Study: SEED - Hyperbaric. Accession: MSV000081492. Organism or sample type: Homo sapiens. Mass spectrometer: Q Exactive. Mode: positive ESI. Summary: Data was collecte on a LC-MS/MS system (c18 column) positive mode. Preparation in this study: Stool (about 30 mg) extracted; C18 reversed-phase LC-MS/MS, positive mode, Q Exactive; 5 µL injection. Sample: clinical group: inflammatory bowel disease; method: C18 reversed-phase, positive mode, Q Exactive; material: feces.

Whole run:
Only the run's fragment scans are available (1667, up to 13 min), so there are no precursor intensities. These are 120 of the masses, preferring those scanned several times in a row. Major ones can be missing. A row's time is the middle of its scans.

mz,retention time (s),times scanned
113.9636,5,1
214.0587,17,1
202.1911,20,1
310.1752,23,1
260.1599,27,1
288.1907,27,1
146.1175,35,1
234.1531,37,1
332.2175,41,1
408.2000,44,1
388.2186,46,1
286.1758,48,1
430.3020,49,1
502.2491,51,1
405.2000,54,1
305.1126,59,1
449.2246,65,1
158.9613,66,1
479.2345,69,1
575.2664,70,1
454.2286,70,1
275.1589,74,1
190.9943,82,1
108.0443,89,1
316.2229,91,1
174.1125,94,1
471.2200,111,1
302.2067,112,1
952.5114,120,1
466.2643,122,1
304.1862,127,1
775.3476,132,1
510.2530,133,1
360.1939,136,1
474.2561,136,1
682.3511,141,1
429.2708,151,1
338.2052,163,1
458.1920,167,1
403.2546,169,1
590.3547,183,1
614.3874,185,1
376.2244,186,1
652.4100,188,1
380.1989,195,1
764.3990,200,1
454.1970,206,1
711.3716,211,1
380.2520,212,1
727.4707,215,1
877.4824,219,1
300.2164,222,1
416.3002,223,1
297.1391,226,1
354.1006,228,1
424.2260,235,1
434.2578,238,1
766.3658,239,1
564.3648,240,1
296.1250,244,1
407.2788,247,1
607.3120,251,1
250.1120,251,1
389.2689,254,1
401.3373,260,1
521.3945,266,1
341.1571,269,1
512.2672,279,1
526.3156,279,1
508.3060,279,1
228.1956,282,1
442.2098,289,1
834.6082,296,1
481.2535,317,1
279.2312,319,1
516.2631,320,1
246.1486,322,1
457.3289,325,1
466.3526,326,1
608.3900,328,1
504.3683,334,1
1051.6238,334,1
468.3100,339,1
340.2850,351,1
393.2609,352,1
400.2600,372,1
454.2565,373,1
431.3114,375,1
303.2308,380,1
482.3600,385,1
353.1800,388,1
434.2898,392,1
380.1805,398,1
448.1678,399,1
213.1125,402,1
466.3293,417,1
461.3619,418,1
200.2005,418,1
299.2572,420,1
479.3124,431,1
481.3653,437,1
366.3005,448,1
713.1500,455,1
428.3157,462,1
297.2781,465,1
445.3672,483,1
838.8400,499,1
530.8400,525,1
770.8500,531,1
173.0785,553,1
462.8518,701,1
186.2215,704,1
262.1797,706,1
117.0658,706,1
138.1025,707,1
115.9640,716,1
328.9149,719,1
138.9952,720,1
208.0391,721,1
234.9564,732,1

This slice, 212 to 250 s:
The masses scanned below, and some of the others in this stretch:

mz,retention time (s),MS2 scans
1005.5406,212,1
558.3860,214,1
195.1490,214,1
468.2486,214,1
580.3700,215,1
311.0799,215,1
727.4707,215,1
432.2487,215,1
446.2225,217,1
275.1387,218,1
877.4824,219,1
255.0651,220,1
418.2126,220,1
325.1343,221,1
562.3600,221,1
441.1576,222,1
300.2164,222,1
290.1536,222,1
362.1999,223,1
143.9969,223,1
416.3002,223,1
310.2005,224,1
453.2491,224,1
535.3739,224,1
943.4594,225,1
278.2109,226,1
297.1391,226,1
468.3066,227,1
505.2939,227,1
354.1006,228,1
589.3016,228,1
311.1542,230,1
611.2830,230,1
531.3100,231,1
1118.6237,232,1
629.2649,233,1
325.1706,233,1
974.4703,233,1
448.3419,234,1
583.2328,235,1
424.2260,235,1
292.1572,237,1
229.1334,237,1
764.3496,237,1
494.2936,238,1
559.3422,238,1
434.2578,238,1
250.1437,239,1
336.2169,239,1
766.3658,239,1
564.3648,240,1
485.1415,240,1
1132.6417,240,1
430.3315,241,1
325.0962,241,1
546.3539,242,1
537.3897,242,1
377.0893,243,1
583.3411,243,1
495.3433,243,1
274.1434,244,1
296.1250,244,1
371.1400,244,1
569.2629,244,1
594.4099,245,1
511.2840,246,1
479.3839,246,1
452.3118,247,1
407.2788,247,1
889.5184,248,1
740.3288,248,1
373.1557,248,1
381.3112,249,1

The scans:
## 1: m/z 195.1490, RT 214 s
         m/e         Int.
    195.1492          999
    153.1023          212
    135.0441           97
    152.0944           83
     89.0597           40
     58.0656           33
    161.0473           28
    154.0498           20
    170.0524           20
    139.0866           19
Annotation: Ion formula probably C11H19N2O+. Estimated probability 0.78.
Fragment ions: 58.0656 C3H8N+ | 139.0866 C7H11N2O+ (C4H8 lost) | 152.0944 C8H12N2O+• | 153.1023 C8H13N2O+ (C3H6 lost) | 195.1492 C11H19N2O+ (precursor)

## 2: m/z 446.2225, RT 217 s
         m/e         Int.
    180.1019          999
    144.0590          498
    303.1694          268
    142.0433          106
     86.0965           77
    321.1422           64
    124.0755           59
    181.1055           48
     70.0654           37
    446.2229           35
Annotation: Small ions: 124.0755 C7H10NO+, 86.0965 C5H12N+.

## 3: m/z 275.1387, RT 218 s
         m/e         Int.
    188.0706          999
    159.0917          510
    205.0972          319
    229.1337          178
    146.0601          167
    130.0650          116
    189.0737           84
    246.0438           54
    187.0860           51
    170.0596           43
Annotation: Ion C15H19N2O3+, likely [M+H]+ of C15H18N2O3; structure open. Estimated probability 1.00. Class: Carboxylic acids and derivatives.
Fragment ions: 130.0650 C9H8N+ | 146.0601 C9H8NO+ | 159.0917 C10H11N2+ | 170.0596 C11H8NO+ | 187.0860 C11H11N2O+ (C4H8O2 lost) | 188.0706 C11H10NO2+ (C4H9NO lost) | 205.0972 C11H13N2O2+ (C4H6O lost) | 229.1337 C14H17N2O+ (CH2O2 lost)
Chance of each structure for C15H18N2O3 [M+H]+: 3-(1H-indol-3-yl)-2-(2-methylpropanamido)propanoic acid, CC(C)C(=O)NC(Cc1c[nH]c2ccccc12)C(=O)O (0.07) | C4:0 N-Acyl Tryptophan, CCCC(=O)NC(Cc1c[nH]c2ccccc12)C(=O)O (in silico) (0.05) | other (0.88)

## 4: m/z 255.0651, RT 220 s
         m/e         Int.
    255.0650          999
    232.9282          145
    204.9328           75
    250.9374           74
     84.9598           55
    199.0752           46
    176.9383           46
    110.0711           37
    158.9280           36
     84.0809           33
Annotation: Small ions: 110.0711 C5H8N3+, 84.0809 C5H10N+. Possible markers: 110.0711 (histidine immonium), 84.0809 (lysine or pipecolate immonium).

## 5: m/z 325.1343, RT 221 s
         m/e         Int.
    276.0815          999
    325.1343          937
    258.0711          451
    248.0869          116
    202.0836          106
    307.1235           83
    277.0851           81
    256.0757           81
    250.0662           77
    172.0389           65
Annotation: Tentatively CNCCCC1(c2ccc(F)cc2)OC(=O)c2cc(C#N)ccc21 (C19H17FN2O2, [M+H]+). Estimated probability 0.54. Class: Benzene and substituted derivatives.
Fragment ions: 172.0389 C10H6NO2+ | 248.0869 C17H11FN+ (C2H7NO2 lost) | 250.0662 C16H9FNO+ (C3H9NO lost) | 256.0757 C15H11FNO2+ (C4H7N lost) | 258.0711 C18H9FN+ | 276.0815 C18H11FNO+ | 307.1235 C19H16FN2O+ (H2O lost) | 325.1343 C19H18FN2O2+ (precursor)
Chance of each structure for C19H17FN2O2 [M+H]+: CNCCCC1(c2ccc(F)cc2)OC(=O)c2cc(C#N)ccc21 (0.54) | other (0.46)

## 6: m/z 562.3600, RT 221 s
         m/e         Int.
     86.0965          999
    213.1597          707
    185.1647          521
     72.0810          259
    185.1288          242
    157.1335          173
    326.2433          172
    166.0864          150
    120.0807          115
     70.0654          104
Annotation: Ion C29H48N5O6+, likely [M+H]+ of C29H47N5O6; structure open. Estimated probability 0.99. Class: Polypeptides.
Fragment ions: 70.0654 C4H8N+ | 72.0810 C4H10N+ | 86.0965 C5H12N+ | 120.0807 C8H10N+ | 157.1335 C8H17N2O+ | 166.0864 C9H12NO2+ | 185.1288 C9H17N2O2+ | 185.1647 C10H21N2O+ | 213.1597 C11H21N2O2+ | 326.2433 C17H32N3O3+

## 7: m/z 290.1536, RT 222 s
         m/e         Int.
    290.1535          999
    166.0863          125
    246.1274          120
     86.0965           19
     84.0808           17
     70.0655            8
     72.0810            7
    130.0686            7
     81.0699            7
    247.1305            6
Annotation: Candidate ion formulas, none certain: C12H24N3O3S+, score 0.44. Small ions: 86.0965 C5H12N+, 84.0808 C5H10N+, 81.0699 C6H9+, 72.0810 C4H10N+, 70.0655 C4H8N+. Possible markers: 86.0965 (leucine or isoleucine immonium).

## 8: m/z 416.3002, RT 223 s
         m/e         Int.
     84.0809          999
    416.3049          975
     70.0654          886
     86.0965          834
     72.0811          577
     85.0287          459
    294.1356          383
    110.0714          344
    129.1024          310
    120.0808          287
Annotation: acylcarnitine; CAR 15:1;O2; C22H41NO6; [M+H]+. Only the carbons, unsaturation and extra oxygens of the chain are known.
Fragment ions: 70.0654 C4H8N+ | 72.0811 C4H10N+ | 84.0809 C5H10N+ | 85.0287 C4H5O2+ | 86.0965 C5H12N+ | 120.0808 C8H10N+ | 416.3049 C22H42NO6+ (precursor)

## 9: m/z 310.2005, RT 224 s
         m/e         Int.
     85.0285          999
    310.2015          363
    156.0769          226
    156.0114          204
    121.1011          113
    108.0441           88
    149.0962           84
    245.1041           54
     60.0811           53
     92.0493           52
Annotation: acylcarnitine; CAR 10:3; C17H27NO4; [M+H]+.
Fragment ions: 60.0811 C3H10N+ | 85.0285 C4H5O2+ | 92.0493 C6H6N+ | 108.0441 C6H6NO+ | 121.1011 C9H13+ | 149.0962 C10H13O+ | 310.2015 C17H28NO4+ (precursor)

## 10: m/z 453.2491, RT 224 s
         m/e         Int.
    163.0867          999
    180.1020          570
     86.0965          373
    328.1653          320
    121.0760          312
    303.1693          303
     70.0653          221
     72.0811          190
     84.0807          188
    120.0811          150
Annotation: Ion C25H33N4O4+, likely [M+H]+ of C25H32N4O4; structure open. Estimated probability 0.79.
Fragment ions: 70.0653 C4H8N+ | 72.0811 C4H10N+ | 84.0807 C5H10N+ | 86.0965 C5H12N+ | 120.0811 C8H10N+ | 121.0760 C7H9N2+ | 163.0867 C9H11N2O+ | 180.1020 C10H14NO2+ | 303.1693 C17H23N2O3+ | 328.1653 C18H22N3O3+

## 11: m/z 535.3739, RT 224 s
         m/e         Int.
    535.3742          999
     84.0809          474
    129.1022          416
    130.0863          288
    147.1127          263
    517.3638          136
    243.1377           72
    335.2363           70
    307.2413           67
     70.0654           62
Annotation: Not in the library, but it fragments like Lys-bMCA (CC(CCC(=O)NC(CCCCN)C(=O)O)C1CCC2C3C(O)C(O)C4CC(O)CCC4(C)C3CCC12C) offset by -2.0157 = -H2. Ion C30H51N2O6+, neutral C30H50N2O6. Most simply two fewer hydrogens (one more ring or double bond), position undetermined. The link is tentative.
Fragment ions: 84.0809 C5H10N+ | 129.1022 C6H13N2O+ | 130.0863 C6H12NO2+ | 147.1127 C6H15N2O2+ | 517.3638 C30H49N2O5+ (H2O lost) | 535.3742 C30H51N2O6+ (precursor)

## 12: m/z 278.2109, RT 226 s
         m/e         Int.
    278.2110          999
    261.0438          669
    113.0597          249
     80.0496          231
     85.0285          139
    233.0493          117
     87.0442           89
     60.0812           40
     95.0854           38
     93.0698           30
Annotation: Ion formula probably C17H28NO2+.

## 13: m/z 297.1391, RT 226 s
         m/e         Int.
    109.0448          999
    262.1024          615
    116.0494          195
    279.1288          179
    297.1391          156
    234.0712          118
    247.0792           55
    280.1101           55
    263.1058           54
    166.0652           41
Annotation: C18H17FN2O, seen as [M+H]+. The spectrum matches Didesmethyl-citalopram, N#Cc1ccc2c(c1)COC2(CCCN)c1ccc(F)cc1 (MSI level 2). Stereochemistry is not determined.
Fragment ions: 109.0448 C7H6F+ fluorobenzyl | 116.0494 C8H6N+ | 166.0652 C12H8N+ | 234.0712 C16H9FN+ | 262.1024 C18H13FN+ (H2O + NH3 lost) | 279.1288 C18H16FN2+ (H2O lost) | 297.1391 C18H18FN2O+ (precursor)

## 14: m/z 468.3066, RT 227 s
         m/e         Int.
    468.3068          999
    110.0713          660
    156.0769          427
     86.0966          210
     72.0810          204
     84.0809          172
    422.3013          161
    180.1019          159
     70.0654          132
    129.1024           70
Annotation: Ion C24H42N3O6+, likely [M+H]+ of C24H41N3O6; structure open. This scan alone may not settle the call. Estimated probability 0.82.
Fragment ions: 70.0654 C4H8N+ | 72.0810 C4H10N+ | 84.0809 C5H10N+ | 86.0966 C5H12N+ | 110.0713 C5H8N3+ | 129.1024 C6H13N2O+ | 156.0769 C6H10N3O2+ | 180.1019 C10H14NO2+ | 422.3013 C23H40N3O4+ (CH2O2 lost) | 468.3068 C24H42N3O6+ (precursor)

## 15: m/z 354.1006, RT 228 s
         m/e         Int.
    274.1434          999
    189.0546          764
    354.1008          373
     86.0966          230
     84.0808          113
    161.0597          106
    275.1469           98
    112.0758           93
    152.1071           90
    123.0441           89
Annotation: Ion C16H20NO6S+, likely [M+H]+ of C16H19NO6S; structure open. Estimated probability 0.96.
Fragment ions: 84.0808 C5H10N+ | 86.0966 C5H12N+ | 112.0758 C6H10NO+ | 123.0441 C7H7O2+ | 152.1071 C9H14NO+ | 161.0597 C10H9O2+ | 189.0546 C11H9O3+ | 274.1434 C16H20NO3+ (SO3 lost) | 354.1008 C16H20NO6S+ (precursor)
Chance of each structure for C16H19NO6S [M+H]+: O=C(C=CC=Cc1ccc(O)c(OS(=O)(=O)O)c1)N1CCCCC1 (in silico) (0.08) | O=C(C=CC=Cc1ccc(OS(=O)(=O)O)c(O)c1)N1CCCCC1 (in silico) (0.07) | other (0.85)

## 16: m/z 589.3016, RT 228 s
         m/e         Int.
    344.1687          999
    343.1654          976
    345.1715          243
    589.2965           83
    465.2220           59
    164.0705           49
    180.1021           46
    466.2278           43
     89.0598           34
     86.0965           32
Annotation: Tentatively C=CC1=C(C)C(CC2=NC(=Cc3[nH]c(CC4NC(=O)C(C)=C4CC)c(C)c3CCC(=O)O)C(CCC(=O)O)=C2C)NC1=O (C33H40N4O6, [M+H]+). Estimated probability 0.53. Class: Tetrapyrroles and derivatives.
Fragment ions: 164.0705 C9H10NO2+ | 180.1021 C10H14NO2+ | 343.1654 C19H23N2O4+ | 344.1687 C14H24N4O6+• | 589.2965 C33H41N4O6+ (precursor)
Chance of each structure for C33H40N4O6 [M+H]+: C=CC1=C(C)C(CC2=NC(=Cc3[nH]c(CC4NC(=O)C(C)=C4CC)c(C)c3CCC(=O)O)C(CCC(=O)O)=C2C)NC1=O (0.53) | other (0.47)

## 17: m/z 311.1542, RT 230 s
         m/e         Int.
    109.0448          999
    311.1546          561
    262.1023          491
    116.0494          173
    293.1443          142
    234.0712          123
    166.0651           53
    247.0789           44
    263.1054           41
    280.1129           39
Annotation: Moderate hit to N-desmethyl-citalopram, CNCCCC1(c2ccc(F)cc2)OCc2cc(C#N)ccc21; C19H19FN2O as [M+H]+. The formula is firmer than the structure.
Fragment ions: 109.0448 C7H6F+ | 166.0651 C12H8N+ | 234.0712 C16H9FN+ | 262.1023 C18H13FN+ | 293.1443 C19H18FN2+ (H2O lost) | 311.1546 C19H20FN2O+ (precursor)

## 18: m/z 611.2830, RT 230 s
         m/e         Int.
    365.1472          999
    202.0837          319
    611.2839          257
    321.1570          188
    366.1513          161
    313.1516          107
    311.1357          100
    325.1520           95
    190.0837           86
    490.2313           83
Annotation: Elutes with scan 16, and together they fit one molecule, C33H40N4O6, as [M+H]+ there and [M+Na]+ here. The ion is then C33H40N4NaO6+.
Fragment ions: 190.0837 C9H13NNaO2+ | 202.0837 C10H13NNaO2+ | 365.1472 C19H22N2NaO4+ | 490.2313 C26H33N3NaO5+ | 611.2839 C33H40N4NaO6+ (precursor)
Chance of each structure for C33H40N4O6 [M+Na]+: C=CC1=C(C)C(Cc2[nH]c(Cc3[nH]c(CC4NC(=O)C(C)=C4C=C)c(C)c3CCC(=O)O)c(CCC(=O)O)c2C)NC1=O (0.46) | C=CC1=C(C)C(Cc2[nH]c(Cc3[nH]c(CC4NC(=O)C(C=C)=C4C)c(C)c3CCC(=O)O)c(CCC(=O)O)c2C)NC1=O (in silico) (0.04) | other (0.50)

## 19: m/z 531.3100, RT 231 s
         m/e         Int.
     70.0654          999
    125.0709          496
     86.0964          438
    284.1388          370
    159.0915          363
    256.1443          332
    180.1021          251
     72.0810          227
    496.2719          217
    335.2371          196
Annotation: Ion C26H47N2O7S+, likely [M+NH4]+ of C26H43NO7S; structure open. Estimated probability 0.84. Class: Steroids and steroid derivatives.
Fragment ions: 70.0654 C4H8N+ | 72.0810 C4H10N+ | 86.0964 C5H12N+ | 125.0709 C6H9N2O+ | 159.0915 C10H11N2+ | 180.1021 C10H14NO2+ | 496.2719 C26H42NO6S+ (H2O + NH3 lost)

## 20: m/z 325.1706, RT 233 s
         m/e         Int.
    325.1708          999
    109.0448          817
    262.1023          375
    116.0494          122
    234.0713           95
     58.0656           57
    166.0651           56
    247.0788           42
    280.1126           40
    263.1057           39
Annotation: Level 2: Citalopram | C20H21FN2O | [M+H]+ | CN(C)CCCC1(c2ccc(F)cc2)OCc2cc(C#N)ccc21. Class: Benzenoids > Benzene and substituted derivatives.
Fragment ions: 58.0656 C3H8N+ dimethyliminium | 109.0448 C7H6F+ fluorobenzyl | 116.0494 C8H6N+ | 166.0651 C12H8N+ | 262.1023 C18H13FN+ | 280.1126 C18H15FNO+ (C2H7N lost) | 325.1708 C20H22FN2O+ (precursor)

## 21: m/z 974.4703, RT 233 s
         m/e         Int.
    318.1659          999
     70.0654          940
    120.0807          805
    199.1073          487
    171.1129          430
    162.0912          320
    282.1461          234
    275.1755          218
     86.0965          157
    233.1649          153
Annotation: Small ions: 171.1129 C8H15N2O2+, 120.0807 C8H10N+, 86.0965 C5H12N+, 70.0654 C4H8N+. Possible markers: 120.0807 (phenylalanine immonium), 86.0965 (leucine or isoleucine immonium), 70.0654 (proline immonium).

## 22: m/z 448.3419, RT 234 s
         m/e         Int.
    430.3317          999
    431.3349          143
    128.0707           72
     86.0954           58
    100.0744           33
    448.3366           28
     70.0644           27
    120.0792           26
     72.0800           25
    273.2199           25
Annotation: Ion formula C27H46NO4+; adduct and structure open. Estimated probability 0.98. Class: Steroids and steroid derivatives. This scan alone may not settle the call.
Fragment ions: 128.0707 C6H10NO2+ | 430.3317 C27H44NO3+ (H2O lost)

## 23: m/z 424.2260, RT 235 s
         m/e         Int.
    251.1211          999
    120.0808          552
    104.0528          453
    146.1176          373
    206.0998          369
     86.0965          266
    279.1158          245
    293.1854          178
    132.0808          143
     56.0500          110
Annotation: Ion C21H34N3O4S+, likely [M+H]+ of C21H33N3O4S; structure open. Estimated probability 1.00.
Fragment ions: 56.0500 C3H6N+ | 86.0965 C5H12N+ | 104.0528 C4H10NS+ | 120.0808 C8H10N+ | 132.0808 C9H10N+ | 146.1176 C7H16NO2+ | 206.0998 C12H16NS+ | 251.1211 C13H19N2OS+ | 279.1158 C14H19N2O2S+ | 293.1854 C16H25N2O3+
Chance of each structure for C21H33N3O4S [M+H]+: COC(=O)C(CC(C)C)NC(=O)C(Cc1ccccc1)NC(=O)C(N)CCSC (in silico) (0.14) | CCC(C)C(NC(=O)C(Cc1ccccc1)NC(=O)C(N)CCSC)C(=O)OC (in silico) (0.03) | other (0.83)

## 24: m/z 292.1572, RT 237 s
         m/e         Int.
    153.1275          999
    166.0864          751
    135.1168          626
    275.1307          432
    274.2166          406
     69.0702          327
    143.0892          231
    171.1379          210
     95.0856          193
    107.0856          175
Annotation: Ion formula C13H26NO4S+; adduct and structure open. Estimated probability 0.99. Class: Carboxylic acids and derivatives.
Fragment ions: 69.0702 C5H9+ | 95.0856 C7H11+ | 107.0856 C8H11+ | 135.1168 C10H15+ | 143.0892 C8H15S+ | 153.1275 C10H17O+ | 171.1379 C10H19O2+ | 275.1307 C13H23O4S+ (NH3 lost)

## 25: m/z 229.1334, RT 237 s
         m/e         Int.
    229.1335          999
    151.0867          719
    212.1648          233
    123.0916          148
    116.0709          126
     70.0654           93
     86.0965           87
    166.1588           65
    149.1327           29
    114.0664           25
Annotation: Ion formula C14H17N2O+; adduct and structure open. Estimated probability 0.95.
Fragment ions: 70.0654 C4H8N+ | 86.0965 C5H12N+ | 123.0916 C7H11N2+ | 151.0867 C8H11N2O+ (C6H6 lost) | 229.1335 C14H17N2O+ (precursor)

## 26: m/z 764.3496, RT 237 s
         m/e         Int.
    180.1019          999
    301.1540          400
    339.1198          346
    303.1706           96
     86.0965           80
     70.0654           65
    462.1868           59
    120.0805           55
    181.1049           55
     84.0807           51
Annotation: Small ions: 120.0805 C8H10N+, 86.0965 C5H12N+, 84.0807 C5H10N+, 70.0654 C4H8N+.

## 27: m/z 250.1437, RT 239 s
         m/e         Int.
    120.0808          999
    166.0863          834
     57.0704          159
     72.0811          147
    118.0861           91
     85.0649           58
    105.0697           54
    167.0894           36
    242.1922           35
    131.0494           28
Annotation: Ion formula C14H20NO3+; adduct and structure open. Estimated probability 1.00. Class: Carboxylic acids and derivatives.
Fragment ions: 57.0704 C4H9+ | 72.0811 C4H10N+ | 85.0649 C5H9O+ | 105.0697 C8H9+ | 118.0861 C5H12NO2+ | 120.0808 C8H10N+ | 166.0863 C9H12NO2+ (C5H8O lost)

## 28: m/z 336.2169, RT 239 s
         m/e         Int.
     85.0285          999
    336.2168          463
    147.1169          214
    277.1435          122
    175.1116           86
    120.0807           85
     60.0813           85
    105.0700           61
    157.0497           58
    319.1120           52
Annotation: Ion formula C19H30NO4+; adduct and structure open. Estimated probability 1.00. Class: Fatty Acyls.
Fragment ions: 60.0813 C3H10N+ | 85.0285 C4H5O2+ | 105.0700 C8H9+ | 120.0807 C8H10N+ | 147.1169 C11H15+ | 157.0497 C7H9O4+ | 175.1116 C12H15O+ | 277.1435 C16H21O4+ (C3H9N lost) | 336.2168 C19H30NO4+ (precursor)

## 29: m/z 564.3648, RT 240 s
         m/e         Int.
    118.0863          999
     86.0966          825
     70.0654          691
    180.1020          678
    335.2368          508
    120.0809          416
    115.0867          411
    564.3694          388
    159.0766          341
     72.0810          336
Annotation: Candidate ion formulas, none certain: C31H46N7O3+, score 0.13. Small ions: 159.0766 C6H11N2O3+, 120.0809 C8H10N+, 118.0863 C5H12NO2+, 115.0867 C5H11N2O+, 86.0966 C5H12N+, 72.0810 C4H10N+, 70.0654 C4H8N+. Possible markers: 120.0809 (phenylalanine immonium), 86.0966 (leucine or isoleucine immonium), 70.0654 (proline immonium).

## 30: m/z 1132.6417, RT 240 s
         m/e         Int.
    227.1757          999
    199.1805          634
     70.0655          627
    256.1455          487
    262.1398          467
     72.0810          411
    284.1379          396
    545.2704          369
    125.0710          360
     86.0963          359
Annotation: Small ions: 125.0710 C6H9N2O+, 86.0963 C5H12N+, 72.0810 C4H10N+, 70.0655 C4H8N+. Possible markers: 86.0963 (leucine or isoleucine immonium), 70.0655 (proline immonium).

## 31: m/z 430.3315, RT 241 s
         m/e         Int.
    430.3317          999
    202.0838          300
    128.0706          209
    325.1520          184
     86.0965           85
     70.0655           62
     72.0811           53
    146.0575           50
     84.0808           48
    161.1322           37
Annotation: Ion formula probably C27H44NO3+.

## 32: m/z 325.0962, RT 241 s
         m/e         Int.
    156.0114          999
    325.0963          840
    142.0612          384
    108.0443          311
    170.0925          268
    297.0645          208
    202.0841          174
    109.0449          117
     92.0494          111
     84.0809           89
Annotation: Ion C13H17N4O4S+, likely [M+H]+ of C13H16N4O4S; structure open. Estimated probability 0.95. Class: Benzene and substituted derivatives.
Fragment ions: 84.0809 C5H10N+ | 92.0494 C6H6N+ | 108.0443 C6H6NO+ | 142.0612 C5H8N3O2+ | 156.0114 C6H6NO2S+ | 170.0925 C7H12N3O2+ | 202.0841 C10H10N4O+• | 297.0645 C11H13N4O4S+ (C2H4 lost) | 325.0963 C13H17N4O4S+ (precursor)
Chance of each structure for C13H16N4O4S [M+H]+: CCOc1nc(NS(=O)(=O)c2ccc(N)cc2)cc(OC)n1 (in silico) (0.09) | CCOc1cc(NS(=O)(=O)c2ccc(N)cc2)nc(OC)n1 (in silico) (0.05) | CCOc1cc(OC)nc(NS(=O)(=O)c2ccc(N)cc2)n1 (in silico) (0.03) | other (0.83)

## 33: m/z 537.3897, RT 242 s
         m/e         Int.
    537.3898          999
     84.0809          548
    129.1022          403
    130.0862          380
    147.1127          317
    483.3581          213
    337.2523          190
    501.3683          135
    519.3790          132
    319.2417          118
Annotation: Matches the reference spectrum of Lys-CA. Formula C30H52N2O6, ion [M+H]+, structure CC(CCC(=O)NC(CCCCN)C(=O)O)C1CCC2C3C(O)CC4CC(O)CCC4(C)C3CC(O)C12C. Regioisomers cannot be ruled out by MS2.
Fragment ions: 84.0809 C5H10N+ | 129.1022 C6H13N2O+ | 130.0862 C6H12NO2+ (*C(CCCCN)C(=O)O) | 147.1127 C6H15N2O2+ (*NC(CCCCN)C(=O)O) | 483.3581 C30H47N2O3+ (3 H2O lost) | 501.3683 C30H49N2O4+ (2 H2O lost) | 519.3790 C30H51N2O5+ (H2O lost) | 537.3898 C30H53N2O6+ (precursor)

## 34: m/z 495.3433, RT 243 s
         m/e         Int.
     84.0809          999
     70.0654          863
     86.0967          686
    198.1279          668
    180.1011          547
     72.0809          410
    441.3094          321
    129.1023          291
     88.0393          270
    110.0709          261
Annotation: Ion formula probably C27H47N2O6+. This scan alone may not settle the call. Estimated probability 0.76.
Fragment ions: 70.0654 C4H8N+ | 72.0809 C4H10N+ | 84.0809 C5H10N+ | 86.0967 C5H12N+ | 88.0393 C3H6NO2+ | 129.1023 C6H13N2O+ | 180.1011 C10H14NO2+ | 198.1279 C14H16N+

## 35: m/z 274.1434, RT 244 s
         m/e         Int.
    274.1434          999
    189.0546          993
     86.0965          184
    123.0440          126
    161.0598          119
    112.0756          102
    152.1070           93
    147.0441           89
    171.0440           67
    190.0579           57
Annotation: Tentatively O=C(C=CC=Cc1ccc(O)c(O)c1)N1CCCCC1 (C16H19NO3, [M+H]+). Estimated probability 0.66. Class: Piperidines.
Fragment ions: 86.0965 C5H12N+ | 112.0756 C6H10NO+ | 123.0440 C7H7O2+ | 147.0441 C9H7O2+ | 152.1070 C9H14NO+ | 161.0598 C10H9O2+ | 171.0440 C11H7O2+ | 189.0546 C11H9O3+ (C5H11N lost) | 274.1434 C16H20NO3+ (precursor)
Chance of each structure for C16H19NO3 [M+H]+: O=C(C=CC=Cc1ccc(O)c(O)c1)N1CCCCC1 (0.66) | other (0.34)

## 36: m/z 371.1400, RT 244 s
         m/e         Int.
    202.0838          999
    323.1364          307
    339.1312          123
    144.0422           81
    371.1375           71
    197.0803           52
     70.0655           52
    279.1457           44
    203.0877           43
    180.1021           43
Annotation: Candidate ion formulas, none certain: C18H24N2NaO3S+, score 0.10. Neutral losses: CH4S to 323.1364. Small ions: 70.0655 C4H8N+.

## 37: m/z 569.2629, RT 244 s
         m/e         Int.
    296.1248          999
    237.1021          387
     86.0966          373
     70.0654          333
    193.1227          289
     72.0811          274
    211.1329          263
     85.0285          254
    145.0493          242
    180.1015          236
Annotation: Appears at about the same time as scan 35, and the two masses fit one molecule, C16H19NO3, as [M+H]+ there and [2M+Na]+ here. Tentatively O=C(C=CC=Cc1ccc(O)c(O)c1)N1CCCCC1 (C16H19NO3, [2M+Na]+). Another ion of the same compound would help confirm this. Estimated probability 0.59.
Fragment ions: 70.0654 C4H8N+ | 72.0811 C4H10N+ | 85.0285 C4H5O2+ | 86.0966 C5H12N+ | 145.0493 C6H9O4+ | 180.1015 C10H14NO2+ | 193.1227 C12H17O2+ | 211.1329 C12H19O3+ | 237.1021 C15H13N2O+ | 296.1248 C16H19NNaO3+

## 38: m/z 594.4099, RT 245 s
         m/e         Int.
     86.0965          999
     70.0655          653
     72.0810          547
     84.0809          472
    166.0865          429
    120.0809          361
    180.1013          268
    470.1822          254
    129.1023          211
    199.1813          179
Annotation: Candidate ion formulas, none certain: C32H56N3O7+, score 0.23. Small ions: 166.0865 C9H12NO2+, 129.1023 C6H13N2O+, 120.0809 C8H10N+, 86.0965 C5H12N+, 84.0809 C5H10N+, 72.0810 C4H10N+, 70.0655 C4H8N+. Possible markers: 120.0809 (phenylalanine immonium), 86.0965 (leucine or isoleucine immonium), 84.0809 (lysine or pipecolate immonium).

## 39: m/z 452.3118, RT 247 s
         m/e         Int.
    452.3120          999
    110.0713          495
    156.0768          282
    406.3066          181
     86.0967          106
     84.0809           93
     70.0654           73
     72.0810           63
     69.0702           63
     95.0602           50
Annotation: Ion formula probably C24H42N3O5+. Estimated probability 0.62.
Fragment ions: 69.0702 C5H9+ | 70.0654 C4H8N+ | 72.0810 C4H10N+ | 84.0809 C5H10N+ | 86.0967 C5H12N+ | 95.0602 C5H7N2+ | 110.0713 C5H8N3+ | 156.0768 C6H10N3O2+ | 406.3066 C23H40N3O3+ (CH2O2 lost) | 452.3120 C24H42N3O5+ (precursor)
Chance of each structure for C24H41N3O5 [M+H]+: O=C(O)CCCCCCCCCCCCCCCCC(=O)NC(Cc1cnc[nH]1)C(=O)O (in silico) (0.21) | other (0.79)

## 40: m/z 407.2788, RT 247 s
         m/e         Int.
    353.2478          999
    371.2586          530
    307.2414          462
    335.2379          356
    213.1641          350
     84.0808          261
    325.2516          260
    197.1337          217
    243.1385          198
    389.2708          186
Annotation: Neutral losses: 2 H2O to 371.2586, 3 H2O to 353.2478. Small ions: 84.0808 C5H10N+. Possible markers: 84.0808 (lysine or pipecolate immonium).

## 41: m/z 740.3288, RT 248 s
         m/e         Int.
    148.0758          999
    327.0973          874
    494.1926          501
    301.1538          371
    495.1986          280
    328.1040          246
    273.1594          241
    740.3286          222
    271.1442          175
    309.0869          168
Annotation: Unassigned.

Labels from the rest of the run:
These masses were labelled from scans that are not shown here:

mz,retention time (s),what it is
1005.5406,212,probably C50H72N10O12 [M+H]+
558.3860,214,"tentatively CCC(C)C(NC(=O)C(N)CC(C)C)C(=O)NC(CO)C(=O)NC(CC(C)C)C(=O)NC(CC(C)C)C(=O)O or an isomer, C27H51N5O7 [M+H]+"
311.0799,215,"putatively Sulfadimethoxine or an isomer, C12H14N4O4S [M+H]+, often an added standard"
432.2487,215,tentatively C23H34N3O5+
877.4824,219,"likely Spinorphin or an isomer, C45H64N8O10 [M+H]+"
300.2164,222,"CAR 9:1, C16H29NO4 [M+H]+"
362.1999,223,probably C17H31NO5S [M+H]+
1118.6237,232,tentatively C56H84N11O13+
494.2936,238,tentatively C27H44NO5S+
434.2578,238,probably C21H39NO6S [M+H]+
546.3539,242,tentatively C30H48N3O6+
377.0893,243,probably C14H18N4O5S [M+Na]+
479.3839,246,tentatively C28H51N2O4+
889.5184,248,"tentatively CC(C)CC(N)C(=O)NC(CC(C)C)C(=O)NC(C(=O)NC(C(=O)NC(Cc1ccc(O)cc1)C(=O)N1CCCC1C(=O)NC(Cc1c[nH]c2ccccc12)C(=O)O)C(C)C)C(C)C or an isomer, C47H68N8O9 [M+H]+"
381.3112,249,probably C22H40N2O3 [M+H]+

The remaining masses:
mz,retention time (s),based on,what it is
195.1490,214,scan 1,tentatively C11H19N2O+
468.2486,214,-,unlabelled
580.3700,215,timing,probably [M+Na]+ of the molecule that gives 558.3860 (C27H51N5O7)
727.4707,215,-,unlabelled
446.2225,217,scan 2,unlabelled
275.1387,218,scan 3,probably C15H18N2O3 [M+H]+
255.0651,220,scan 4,unlabelled
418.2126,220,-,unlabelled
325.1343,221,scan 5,"tentatively CNCCCC1(c2ccc(F)cc2)OC(=O)c2cc(C#N)ccc21, C19H17FN2O2 [M+H]+"
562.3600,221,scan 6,probably C29H47N5O6 [M+H]+
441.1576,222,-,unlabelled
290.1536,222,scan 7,unlabelled
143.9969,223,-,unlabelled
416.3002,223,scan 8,"CAR 15:1;O2, C22H41NO6 [M+H]+"
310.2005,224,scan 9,"CAR 10:3, C17H27NO4 [M+H]+"
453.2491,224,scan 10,probably C25H32N4O4 [M+H]+
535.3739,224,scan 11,C30H51N2O6+
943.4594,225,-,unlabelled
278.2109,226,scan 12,tentatively C17H28NO2+
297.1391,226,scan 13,"putatively Didesmethyl-citalopram, C18H17FN2O [M+H]+"
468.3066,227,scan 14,probably C24H41N3O6 [M+H]+
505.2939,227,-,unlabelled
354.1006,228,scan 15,probably C16H19NO6S [M+H]+
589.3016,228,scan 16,"tentatively C=CC1=C(C)C(CC2=NC(=Cc3[nH]c(CC4NC(=O)C(C)=C4CC)c(C)c3CCC(=O)O)C(CCC(=O)O)=C2C)NC1=O, C33H40N4O6 [M+H]+"
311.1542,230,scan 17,"tentatively N-desmethyl-citalopram or an isomer, C19H19FN2O [M+H]+"
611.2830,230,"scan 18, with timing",probably [M+Na]+ of the molecule that gives 589.3016 (C33H40N4O6)
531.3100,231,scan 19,probably C26H43NO7S [M+NH4]+
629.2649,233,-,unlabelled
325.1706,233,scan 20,"putatively Citalopram, C20H21FN2O [M+H]+"
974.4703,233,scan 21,unlabelled
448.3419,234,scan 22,probably C27H46NO4+
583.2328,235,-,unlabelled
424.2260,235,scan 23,probably C21H33N3O4S [M+H]+
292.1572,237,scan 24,C13H26NO4S+
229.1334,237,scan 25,C14H17N2O+
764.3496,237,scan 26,unlabelled
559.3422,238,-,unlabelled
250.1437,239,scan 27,C14H20NO3+
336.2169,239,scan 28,C19H30NO4+
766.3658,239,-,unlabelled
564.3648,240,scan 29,unlabelled
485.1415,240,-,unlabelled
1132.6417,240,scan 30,unlabelled
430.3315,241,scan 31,tentatively C27H44NO3+
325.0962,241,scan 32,probably C13H16N4O4S [M+H]+
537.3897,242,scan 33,"putatively Lys-CA, C30H52N2O6 [M+H]+"
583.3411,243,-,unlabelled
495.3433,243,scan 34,tentatively C27H47N2O6+
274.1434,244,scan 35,"tentatively O=C(C=CC=Cc1ccc(O)c(O)c1)N1CCCCC1, C16H19NO3 [M+H]+"
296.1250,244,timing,probably [M+Na]+ of the molecule that gives 274.1434 (tentatively O=C(C=CC=Cc1ccc(O)c(O)c1)N1CCCCC1)
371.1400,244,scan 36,unlabelled
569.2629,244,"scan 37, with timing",probably [2M+Na]+ of the molecule that gives 274.1434 (tentatively O=C(C=CC=Cc1ccc(O)c(O)c1)N1CCCCC1)
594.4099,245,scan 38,unlabelled
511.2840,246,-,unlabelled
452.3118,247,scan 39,tentatively C24H42N3O5+
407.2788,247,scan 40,unlabelled
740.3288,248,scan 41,unlabelled
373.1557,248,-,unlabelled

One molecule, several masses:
- At 214 s, 2 masses probably come from one molecule, tentatively CCC(C)C(NC(=O)C(N)CC(C)C)C(=O)NC(CO)C(=O)NC(CC(C)C)C(=O)NC(CC(C)C)C(=O)O or an isomer (C27H51N5O7): 558.3860 [M+H]+ and 580.3700 [M+Na]+.
- At 228 s, 2 masses probably come from one molecule, tentatively C=CC1=C(C)C(CC2=NC(=Cc3[nH]c(CC4NC(=O)C(C)=C4CC)c(C)c3CCC(=O)O)C(CCC(=O)O)=C2C)NC1=O (C33H40N4O6): 589.3016 [M+H]+ and 611.2830 [M+Na]+.
- At 244 s, 3 masses probably come from one molecule, tentatively O=C(C=CC=Cc1ccc(O)c(O)c1)N1CCCCC1 (C16H19NO3): 274.1434 [M+H]+, 296.1250 [M+Na]+ and 569.2629 [2M+Na]+.